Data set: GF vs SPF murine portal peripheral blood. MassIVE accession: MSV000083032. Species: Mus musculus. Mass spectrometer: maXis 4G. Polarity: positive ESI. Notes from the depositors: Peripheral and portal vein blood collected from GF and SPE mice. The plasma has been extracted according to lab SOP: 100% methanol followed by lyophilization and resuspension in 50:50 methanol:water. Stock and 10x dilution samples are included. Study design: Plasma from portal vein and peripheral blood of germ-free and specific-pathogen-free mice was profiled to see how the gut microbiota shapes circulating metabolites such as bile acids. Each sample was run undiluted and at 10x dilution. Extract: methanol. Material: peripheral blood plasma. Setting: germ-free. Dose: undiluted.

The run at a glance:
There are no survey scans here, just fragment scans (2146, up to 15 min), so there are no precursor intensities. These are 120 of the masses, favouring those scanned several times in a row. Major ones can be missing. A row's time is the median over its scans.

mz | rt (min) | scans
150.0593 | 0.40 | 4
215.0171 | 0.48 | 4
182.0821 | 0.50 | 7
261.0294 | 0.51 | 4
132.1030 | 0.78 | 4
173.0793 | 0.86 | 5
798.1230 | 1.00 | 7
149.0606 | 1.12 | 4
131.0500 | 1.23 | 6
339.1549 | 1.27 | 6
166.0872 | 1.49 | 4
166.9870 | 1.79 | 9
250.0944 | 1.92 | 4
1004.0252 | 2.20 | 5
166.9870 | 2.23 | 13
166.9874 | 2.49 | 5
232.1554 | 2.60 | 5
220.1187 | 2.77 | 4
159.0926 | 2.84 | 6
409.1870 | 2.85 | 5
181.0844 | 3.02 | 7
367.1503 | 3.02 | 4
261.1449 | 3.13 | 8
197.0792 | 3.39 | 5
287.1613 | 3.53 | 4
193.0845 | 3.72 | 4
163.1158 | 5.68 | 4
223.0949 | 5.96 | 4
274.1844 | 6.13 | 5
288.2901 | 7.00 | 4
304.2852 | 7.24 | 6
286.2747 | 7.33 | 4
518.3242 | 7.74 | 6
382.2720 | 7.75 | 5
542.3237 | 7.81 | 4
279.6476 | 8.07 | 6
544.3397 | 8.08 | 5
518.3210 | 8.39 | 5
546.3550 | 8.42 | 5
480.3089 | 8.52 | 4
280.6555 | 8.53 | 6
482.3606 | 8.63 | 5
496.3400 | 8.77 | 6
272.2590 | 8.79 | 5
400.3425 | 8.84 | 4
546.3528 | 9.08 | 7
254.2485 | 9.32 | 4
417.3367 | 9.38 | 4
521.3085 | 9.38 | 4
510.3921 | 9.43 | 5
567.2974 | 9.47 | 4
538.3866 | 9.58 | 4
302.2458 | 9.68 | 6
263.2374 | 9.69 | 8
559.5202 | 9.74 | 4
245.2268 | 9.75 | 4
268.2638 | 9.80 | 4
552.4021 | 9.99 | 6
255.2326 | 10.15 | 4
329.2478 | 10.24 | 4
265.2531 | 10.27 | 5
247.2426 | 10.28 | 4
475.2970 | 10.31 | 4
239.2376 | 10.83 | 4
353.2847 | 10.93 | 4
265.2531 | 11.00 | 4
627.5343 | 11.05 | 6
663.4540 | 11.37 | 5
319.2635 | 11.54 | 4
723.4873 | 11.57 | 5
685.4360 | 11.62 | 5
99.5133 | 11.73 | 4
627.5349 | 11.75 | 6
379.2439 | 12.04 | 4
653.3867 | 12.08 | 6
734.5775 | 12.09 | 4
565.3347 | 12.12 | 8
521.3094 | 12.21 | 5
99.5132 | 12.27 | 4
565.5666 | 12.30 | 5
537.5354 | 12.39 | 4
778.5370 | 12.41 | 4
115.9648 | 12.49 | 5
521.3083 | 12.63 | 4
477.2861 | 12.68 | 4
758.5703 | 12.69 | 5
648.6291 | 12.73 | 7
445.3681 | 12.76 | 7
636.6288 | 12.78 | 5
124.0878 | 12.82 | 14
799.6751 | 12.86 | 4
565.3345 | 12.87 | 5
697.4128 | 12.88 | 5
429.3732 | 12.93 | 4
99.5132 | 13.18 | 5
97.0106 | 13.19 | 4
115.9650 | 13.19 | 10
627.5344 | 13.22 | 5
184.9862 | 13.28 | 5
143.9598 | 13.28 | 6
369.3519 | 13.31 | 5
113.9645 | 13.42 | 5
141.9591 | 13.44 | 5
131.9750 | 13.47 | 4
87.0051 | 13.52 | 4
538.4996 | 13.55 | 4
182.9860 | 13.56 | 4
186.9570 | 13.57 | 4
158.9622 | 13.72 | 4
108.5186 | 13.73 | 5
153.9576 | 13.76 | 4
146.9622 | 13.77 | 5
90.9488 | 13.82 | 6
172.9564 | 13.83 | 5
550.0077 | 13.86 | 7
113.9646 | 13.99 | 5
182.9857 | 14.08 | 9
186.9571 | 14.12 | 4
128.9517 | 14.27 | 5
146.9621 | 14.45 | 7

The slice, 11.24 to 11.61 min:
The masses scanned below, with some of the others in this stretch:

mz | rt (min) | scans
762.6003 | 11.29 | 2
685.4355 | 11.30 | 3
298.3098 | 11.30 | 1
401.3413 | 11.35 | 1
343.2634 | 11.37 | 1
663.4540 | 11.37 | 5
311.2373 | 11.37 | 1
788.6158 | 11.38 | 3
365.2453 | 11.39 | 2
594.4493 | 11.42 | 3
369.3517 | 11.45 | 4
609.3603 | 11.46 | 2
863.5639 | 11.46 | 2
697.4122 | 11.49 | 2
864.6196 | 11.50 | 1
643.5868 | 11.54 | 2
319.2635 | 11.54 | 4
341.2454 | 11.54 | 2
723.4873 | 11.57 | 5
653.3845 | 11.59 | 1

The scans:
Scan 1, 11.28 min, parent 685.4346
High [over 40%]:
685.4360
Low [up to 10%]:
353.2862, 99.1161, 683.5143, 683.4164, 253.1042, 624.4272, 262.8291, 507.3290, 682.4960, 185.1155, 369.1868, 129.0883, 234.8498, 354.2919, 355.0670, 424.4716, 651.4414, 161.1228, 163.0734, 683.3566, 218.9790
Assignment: Ion formula probably C42H63NaO4P+. This ion alone may not settle the call.

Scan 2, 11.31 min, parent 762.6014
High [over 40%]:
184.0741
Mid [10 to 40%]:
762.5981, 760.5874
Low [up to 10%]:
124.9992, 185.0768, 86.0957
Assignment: Fragments are those of a phosphatidylcholine. Mass fits PC 34:0, C42H84NO8P, as [M+H]+. Sum composition; the individual chains are not resolved.
Fragment ions:
124.9992: C2H6O4P+
184.0741: C5H15NO4P+
762.5981: C42H85NO8P+ precursor

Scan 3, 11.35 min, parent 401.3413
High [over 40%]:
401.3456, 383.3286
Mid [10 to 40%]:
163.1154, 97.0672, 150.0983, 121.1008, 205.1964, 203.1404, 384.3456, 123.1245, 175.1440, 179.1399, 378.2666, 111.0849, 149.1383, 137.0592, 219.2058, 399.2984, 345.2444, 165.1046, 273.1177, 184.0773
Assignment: Ion formula probably C27H45O2+. Some main peaks are unassigned, so the spectrum may be mixed.

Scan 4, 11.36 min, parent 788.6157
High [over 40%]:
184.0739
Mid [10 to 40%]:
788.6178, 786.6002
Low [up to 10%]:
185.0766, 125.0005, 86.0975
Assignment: phosphatidylcholine; PC 36:1; C44H86NO8P; [M+H]+.
Fragment ions:
125.0005: C2H6O4P+
184.0739: C5H15NO4P+
788.6178: C44H87NO8P+ precursor

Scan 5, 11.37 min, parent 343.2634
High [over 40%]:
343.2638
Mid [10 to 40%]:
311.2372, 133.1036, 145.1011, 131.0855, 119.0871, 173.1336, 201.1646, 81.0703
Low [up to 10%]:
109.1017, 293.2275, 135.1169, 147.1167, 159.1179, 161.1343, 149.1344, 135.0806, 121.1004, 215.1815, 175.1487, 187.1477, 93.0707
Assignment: Ion formula probably C23H35O2+.
Fragment ions:
81.0703: C6H9+
93.0707: C7H9+
109.1017: C8H13+
119.0871: C9H11+
121.1004: C9H13+
131.0855: C10H11+
135.0806: C9H11O+
135.1169: C10H15+
145.1011: C11H13+
147.1167: C11H15+
149.1344: C11H17+
159.1179: C12H15+
161.1343: C12H17+
173.1336: C13H17+
175.1487: C13H19+
187.1477: C14H19+
201.1646: C15H21+
215.1815: C16H23+
293.2275: C22H29+
311.2372: C22H31O+
343.2638: C23H35O2+ precursor

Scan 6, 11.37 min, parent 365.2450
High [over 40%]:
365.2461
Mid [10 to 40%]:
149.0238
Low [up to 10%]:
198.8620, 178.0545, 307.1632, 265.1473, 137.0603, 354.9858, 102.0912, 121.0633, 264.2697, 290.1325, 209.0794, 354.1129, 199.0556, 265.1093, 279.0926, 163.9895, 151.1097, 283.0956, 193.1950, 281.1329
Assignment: Ion formula probably C23H34NaO2+. This ion alone may not settle the call.

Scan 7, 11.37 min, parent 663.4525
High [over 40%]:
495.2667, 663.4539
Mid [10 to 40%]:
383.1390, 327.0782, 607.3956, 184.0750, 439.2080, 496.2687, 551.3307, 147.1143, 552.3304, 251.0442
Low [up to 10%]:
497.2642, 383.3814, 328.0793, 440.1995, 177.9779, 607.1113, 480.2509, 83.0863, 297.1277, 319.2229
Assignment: C42H64O4P+; most likely C42H63O4P as [M+H]+. No structure assigned.
Structure candidates for C42H63O4P [M+H]+, most likely first:
Tris(2,4-di-tert-butylphenyl)phosphate, CC(C)(C)c1ccc(OP(=O)(Oc2ccc(C(C)(C)C)cc2C(C)(C)C)Oc2ccc(C(C)(C)C)cc2C(C)(C)C)c(C(C)(C)C)c1, p=0.20
tris(2,6-ditert-butylphenyl) phosphate, CC(C)(C)c1cccc(C(C)(C)C)c1OP(=O)(Oc1c(C(C)(C)C)cccc1C(C)(C)C)Oc1c(C(C)(C)C)cccc1C(C)(C)C, p=0.05
tris(2,5-ditert-butylphenyl) phosphate, CC(C)(C)c1ccc(C(C)(C)C)c(OP(=O)(Oc2cc(C(C)(C)C)ccc2C(C)(C)C)Oc2cc(C(C)(C)C)ccc2C(C)(C)C)c1, p=0.03
none of these, p=0.72
Fragment ions:
83.0863: C6H11+
327.0782: C18H16O4P+
439.2080: C26H32O4P+
495.2667: C30H40O4P+
551.3307: C34H48O4P+
607.3956: C38H56O4P+
663.4539: C42H64O4P+ precursor

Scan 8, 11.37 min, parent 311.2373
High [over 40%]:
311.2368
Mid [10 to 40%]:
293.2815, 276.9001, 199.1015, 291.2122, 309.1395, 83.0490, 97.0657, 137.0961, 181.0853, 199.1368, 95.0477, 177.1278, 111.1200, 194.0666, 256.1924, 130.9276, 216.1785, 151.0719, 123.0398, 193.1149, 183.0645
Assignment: No confident formula. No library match.

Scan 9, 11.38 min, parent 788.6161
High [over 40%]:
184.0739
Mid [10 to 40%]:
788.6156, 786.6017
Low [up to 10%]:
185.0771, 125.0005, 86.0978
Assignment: [M+H]+ of PC 36:1, C44H86NO8P (rule-based lipid annotation). Sum composition; the individual chains are not resolved.
Fragment ions:
125.0005: C2H6O4P+
184.0739: C5H15NO4P+
788.6156: C44H87NO8P+ precursor

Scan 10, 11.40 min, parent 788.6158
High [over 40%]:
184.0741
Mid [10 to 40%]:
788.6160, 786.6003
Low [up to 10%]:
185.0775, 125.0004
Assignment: Fragments are those of a phosphatidylcholine. Mass fits PC 36:1, C44H86NO8P, as [M+H]+.
Fragment ions:
125.0004: C2H6O4P+
184.0741: C5H15NO4P+
788.6160: C44H87NO8P+ precursor

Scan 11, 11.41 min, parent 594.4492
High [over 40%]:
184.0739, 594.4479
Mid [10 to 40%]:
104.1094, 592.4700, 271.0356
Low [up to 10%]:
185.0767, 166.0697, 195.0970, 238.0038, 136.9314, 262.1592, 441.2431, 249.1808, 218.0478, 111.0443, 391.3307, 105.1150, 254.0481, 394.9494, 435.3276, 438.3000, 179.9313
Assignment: Ion formula probably C31H65NO7P+. Class: Glycerophospholipids.
Fragment ions:
111.0443: C6H7O2+
184.0739: C5H15NO4P+
435.3276: C23H48O5P+
438.3000: C21H45NO6P+
594.4479: C31H65NO7P+ precursor

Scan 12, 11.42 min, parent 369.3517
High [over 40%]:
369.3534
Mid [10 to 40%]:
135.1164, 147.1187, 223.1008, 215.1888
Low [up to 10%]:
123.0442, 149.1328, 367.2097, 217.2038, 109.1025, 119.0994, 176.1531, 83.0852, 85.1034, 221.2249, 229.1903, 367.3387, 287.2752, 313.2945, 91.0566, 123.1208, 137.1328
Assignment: Composition C27H45+; not identified further. This scan alone may not settle the call.

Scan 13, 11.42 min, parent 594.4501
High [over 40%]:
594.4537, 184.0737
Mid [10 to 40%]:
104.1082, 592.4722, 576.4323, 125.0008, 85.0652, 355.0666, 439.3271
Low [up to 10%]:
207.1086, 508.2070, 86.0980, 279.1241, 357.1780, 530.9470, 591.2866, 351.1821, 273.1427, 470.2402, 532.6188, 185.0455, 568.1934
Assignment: LPC 23:0, C31H64NO7P, [M+H]+; lysophosphatidylcholine by its class-specific fragments.
Fragment ions:
85.0652: C5H9O+
86.0980: C5H12N+
104.1082: C5H14NO+
125.0008: C2H6O4P+
184.0737: C5H15NO4P+
594.4537: C31H65NO7P+ precursor

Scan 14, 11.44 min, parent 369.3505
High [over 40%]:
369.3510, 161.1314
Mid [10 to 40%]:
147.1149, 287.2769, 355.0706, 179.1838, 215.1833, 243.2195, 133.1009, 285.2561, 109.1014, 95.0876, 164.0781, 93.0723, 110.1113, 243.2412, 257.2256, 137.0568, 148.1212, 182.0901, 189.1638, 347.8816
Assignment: Composition C27H45+; not identified further. This scan alone may not settle the call.

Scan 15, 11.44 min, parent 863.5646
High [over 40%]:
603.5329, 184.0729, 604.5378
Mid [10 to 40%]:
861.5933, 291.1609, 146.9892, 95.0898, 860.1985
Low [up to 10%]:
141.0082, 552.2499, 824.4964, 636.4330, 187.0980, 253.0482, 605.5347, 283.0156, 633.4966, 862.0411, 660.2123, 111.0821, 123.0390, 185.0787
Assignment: By mass alone: 111.0821 C7H11O+. No confident formula. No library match.

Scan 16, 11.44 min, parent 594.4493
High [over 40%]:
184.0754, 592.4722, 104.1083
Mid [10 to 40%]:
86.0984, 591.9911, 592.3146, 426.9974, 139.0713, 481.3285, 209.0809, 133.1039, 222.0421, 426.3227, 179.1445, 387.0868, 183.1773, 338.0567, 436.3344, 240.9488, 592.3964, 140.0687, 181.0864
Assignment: LPC 23:0, C31H64NO7P, [M+H]+; lysophosphatidylcholine by its class-specific fragments. The spectrum gives chain length, not branching or attachment site.
Fragment ions:
86.0984: C5H12N+
104.1083: C5H14NO+
179.1445: C12H19O+
181.0864: C10H13O3+
209.0809: C11H13O4+
481.3285: C24H50O7P+

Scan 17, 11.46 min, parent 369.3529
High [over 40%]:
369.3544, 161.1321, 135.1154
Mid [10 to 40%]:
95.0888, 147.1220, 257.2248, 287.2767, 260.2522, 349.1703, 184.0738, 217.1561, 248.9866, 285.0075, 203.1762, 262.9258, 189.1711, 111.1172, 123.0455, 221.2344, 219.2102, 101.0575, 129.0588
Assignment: Composition C27H45+; not identified further. This scan alone may not settle the call. Some main peaks are unassigned, so the spectrum may be mixed.

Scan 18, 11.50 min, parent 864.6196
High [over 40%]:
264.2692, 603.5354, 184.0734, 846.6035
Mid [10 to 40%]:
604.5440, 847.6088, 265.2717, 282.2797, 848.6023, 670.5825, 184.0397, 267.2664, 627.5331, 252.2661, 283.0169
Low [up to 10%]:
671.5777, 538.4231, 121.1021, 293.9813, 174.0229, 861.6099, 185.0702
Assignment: By mass alone: 121.1021 C9H13+. No confident formula. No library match.

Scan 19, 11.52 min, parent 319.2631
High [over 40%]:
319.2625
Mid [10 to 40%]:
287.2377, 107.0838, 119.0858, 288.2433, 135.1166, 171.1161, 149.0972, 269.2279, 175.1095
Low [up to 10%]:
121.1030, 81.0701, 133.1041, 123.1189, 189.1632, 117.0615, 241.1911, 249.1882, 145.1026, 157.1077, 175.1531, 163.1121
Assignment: Composition C21H35O2+; not identified further.

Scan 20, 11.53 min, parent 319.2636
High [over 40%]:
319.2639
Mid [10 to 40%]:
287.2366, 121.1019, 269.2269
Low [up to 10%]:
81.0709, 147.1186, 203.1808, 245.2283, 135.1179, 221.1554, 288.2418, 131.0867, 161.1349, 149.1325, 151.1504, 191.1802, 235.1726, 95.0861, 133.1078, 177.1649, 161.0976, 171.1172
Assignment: C21H34O2, [M+H]+: FA 20:4 methyl ester or an isomer (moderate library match).
Fragment ions:
95.0861: C7H11+
121.1019: C9H13+
131.0867: C10H11+
135.1179: C10H15+
147.1186: C11H15+
149.1325: C11H17+
151.1504: C11H19+
161.0976: C11H13O+
171.1172: C13H15+
177.1649: C13H21+
191.1802: C14H23+
203.1808: C15H23+
221.1554: C14H21O2+
235.1726: C15H23O2+
245.2283: C18H29+
269.2269: C20H29+
287.2366: C20H31O+
319.2639: C21H35O2+ precursor

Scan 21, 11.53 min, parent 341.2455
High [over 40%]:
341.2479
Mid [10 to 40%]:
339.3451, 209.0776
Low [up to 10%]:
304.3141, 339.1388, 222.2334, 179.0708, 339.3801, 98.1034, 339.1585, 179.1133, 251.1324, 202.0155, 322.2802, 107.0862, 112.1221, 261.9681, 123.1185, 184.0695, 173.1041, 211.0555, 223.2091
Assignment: Appears at about the same time as scan 20, and the two masses fit one molecule, C21H34O2, as [M+H]+ there and [M+Na]+ here. The ion is then C21H34NaO2+.

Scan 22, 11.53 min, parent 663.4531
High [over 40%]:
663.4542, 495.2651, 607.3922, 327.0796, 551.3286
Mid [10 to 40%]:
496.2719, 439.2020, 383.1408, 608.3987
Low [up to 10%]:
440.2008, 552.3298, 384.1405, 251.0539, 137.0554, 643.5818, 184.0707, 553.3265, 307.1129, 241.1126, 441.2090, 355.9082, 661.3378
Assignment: Formula C42H63O4P, ion [M+H]+. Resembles Tris(2,4-di-tert-butylphenyl)phosphate (CC(C)(C)c1ccc(OP(=O)(Oc2ccc(C(C)(C)C)cc2C(C)(C)C)Oc2ccc(C(C)(C)C)cc2C(C)(C)C)c(C(C)(C)C)c1) but not peak for peak; possibly an isomer. Class: Organic phosphoric acids and derivatives.
Fragment ions:
383.1408: C22H24O4P+
439.2020: C26H32O4P+
495.2651: C30H40O4P+
551.3286: C34H48O4P+
607.3922: C38H56O4P+
663.4542: C42H64O4P+ precursor

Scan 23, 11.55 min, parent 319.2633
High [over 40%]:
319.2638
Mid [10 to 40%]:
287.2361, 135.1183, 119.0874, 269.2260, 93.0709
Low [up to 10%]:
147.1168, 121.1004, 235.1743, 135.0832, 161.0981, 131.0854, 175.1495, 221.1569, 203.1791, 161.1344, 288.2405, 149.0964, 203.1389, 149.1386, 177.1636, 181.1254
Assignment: Tentatively the lipid FA 20:4 methyl ester (C21H34O2, [M+H]+).
Fragment ions:
93.0709: C7H9+
119.0874: C9H11+
131.0854: C10H11+
135.1183: C10H15+
147.1168: C11H15+
149.0964: C10H13O+
161.0981: C11H13O+
161.1344: C12H17+
175.1495: C13H19+
177.1636: C13H21+
203.1791: C15H23+
269.2260: C20H29+
287.2361: C20H31O+
319.2638: C21H35O2+ precursor

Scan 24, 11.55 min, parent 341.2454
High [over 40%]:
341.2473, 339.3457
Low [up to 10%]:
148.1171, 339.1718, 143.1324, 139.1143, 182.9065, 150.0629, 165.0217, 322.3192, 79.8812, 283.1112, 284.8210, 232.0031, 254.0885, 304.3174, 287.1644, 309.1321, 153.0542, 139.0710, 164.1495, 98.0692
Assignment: Appears at about the same time as scan 20, and the two masses fit one molecule, C21H34O2, as [M+H]+ there and [M+Na]+ here. The ion is then C21H34NaO2+.

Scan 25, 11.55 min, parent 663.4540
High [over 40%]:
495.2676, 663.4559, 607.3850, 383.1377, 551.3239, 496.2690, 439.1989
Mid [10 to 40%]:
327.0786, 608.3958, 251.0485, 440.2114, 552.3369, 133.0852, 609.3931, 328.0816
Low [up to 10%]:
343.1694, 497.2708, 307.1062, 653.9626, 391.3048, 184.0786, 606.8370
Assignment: [M+H]+ of C42H63O4P; a weak lead is Tris(2,4-di-tert-butylphenyl)phosphate, CC(C)(C)c1ccc(OP(=O)(Oc2ccc(C(C)(C)C)cc2C(C)(C)C)Oc2ccc(C(C)(C)C)cc2C(C)(C)C)c(C(C)(C)C)c1 or something close to it.

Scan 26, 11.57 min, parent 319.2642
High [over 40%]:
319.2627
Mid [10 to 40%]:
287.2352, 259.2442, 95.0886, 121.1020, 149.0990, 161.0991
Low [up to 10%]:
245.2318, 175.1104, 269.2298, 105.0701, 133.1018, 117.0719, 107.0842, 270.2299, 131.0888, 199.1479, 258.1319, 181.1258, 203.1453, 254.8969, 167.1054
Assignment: Composition C21H35O2+; not identified further.

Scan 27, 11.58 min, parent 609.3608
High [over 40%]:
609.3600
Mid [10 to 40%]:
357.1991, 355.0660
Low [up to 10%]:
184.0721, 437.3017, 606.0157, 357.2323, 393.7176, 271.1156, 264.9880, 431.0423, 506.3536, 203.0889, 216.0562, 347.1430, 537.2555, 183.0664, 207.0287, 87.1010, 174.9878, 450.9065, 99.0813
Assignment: Likely siloxane background ion. This scan alone may not settle the call.

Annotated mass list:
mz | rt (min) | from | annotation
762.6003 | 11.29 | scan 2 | PC 34:0, C42H84NO8P [M+H]+
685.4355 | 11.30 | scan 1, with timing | probably [M+Na]+ of the molecule that gives 663.4540 (tentatively Tris(2,4-di-tert-butylphenyl)phosphate or an isomer), usually a lab contaminant
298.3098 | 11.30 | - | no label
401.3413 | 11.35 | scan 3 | tentatively C27H45O2+ (the spectrum may be mixed)
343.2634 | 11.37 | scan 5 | tentatively C23H35O2+
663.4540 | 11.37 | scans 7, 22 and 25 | tentatively Tris(2,4-di-tert-butylphenyl)phosphate or an isomer, C42H63O4P [M+H]+, usually a lab contaminant
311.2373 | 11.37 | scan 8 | no label
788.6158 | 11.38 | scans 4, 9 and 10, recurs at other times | PC 36:1, C44H86NO8P [M+H]+ (perhaps background, or a peak's tail)
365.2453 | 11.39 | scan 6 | tentatively C23H34NaO2+
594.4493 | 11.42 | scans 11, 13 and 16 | LPC 23:0, C31H64NO7P [M+H]+
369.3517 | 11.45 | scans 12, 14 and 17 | probably C27H45+
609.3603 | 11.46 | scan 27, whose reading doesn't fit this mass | likely an ethoxylated polymer, one of a series 44.026 Da apart in neutral mass
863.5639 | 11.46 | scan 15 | no label
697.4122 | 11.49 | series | likely an ethoxylated polymer, one of a series 44.026 Da apart in neutral mass
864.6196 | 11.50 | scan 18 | no label
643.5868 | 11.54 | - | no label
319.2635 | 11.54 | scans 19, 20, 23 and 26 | tentatively FA 20:4 methyl ester or an isomer, C21H34O2 [M+H]+
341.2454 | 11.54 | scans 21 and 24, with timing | probably [M+Na]+ of the molecule that gives 319.2635 (tentatively FA 20:4 methyl ester or an isomer)
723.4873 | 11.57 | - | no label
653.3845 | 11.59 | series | likely an ethoxylated polymer, one of a series 44.026 Da apart in neutral mass

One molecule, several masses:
- At 11.37 min, 2 masses probably come from one molecule, tentatively Tris(2,4-di-tert-butylphenyl)phosphate or an isomer (C42H63O4P), usually a lab contaminant: 663.4540 [M+H]+ and 685.4355 [M+Na]+.
- At 11.54 min, 2 masses probably come from one molecule, tentatively FA 20:4 methyl ester or an isomer (C21H34O2): 319.2635 [M+H]+ and 341.2454 [M+Na]+.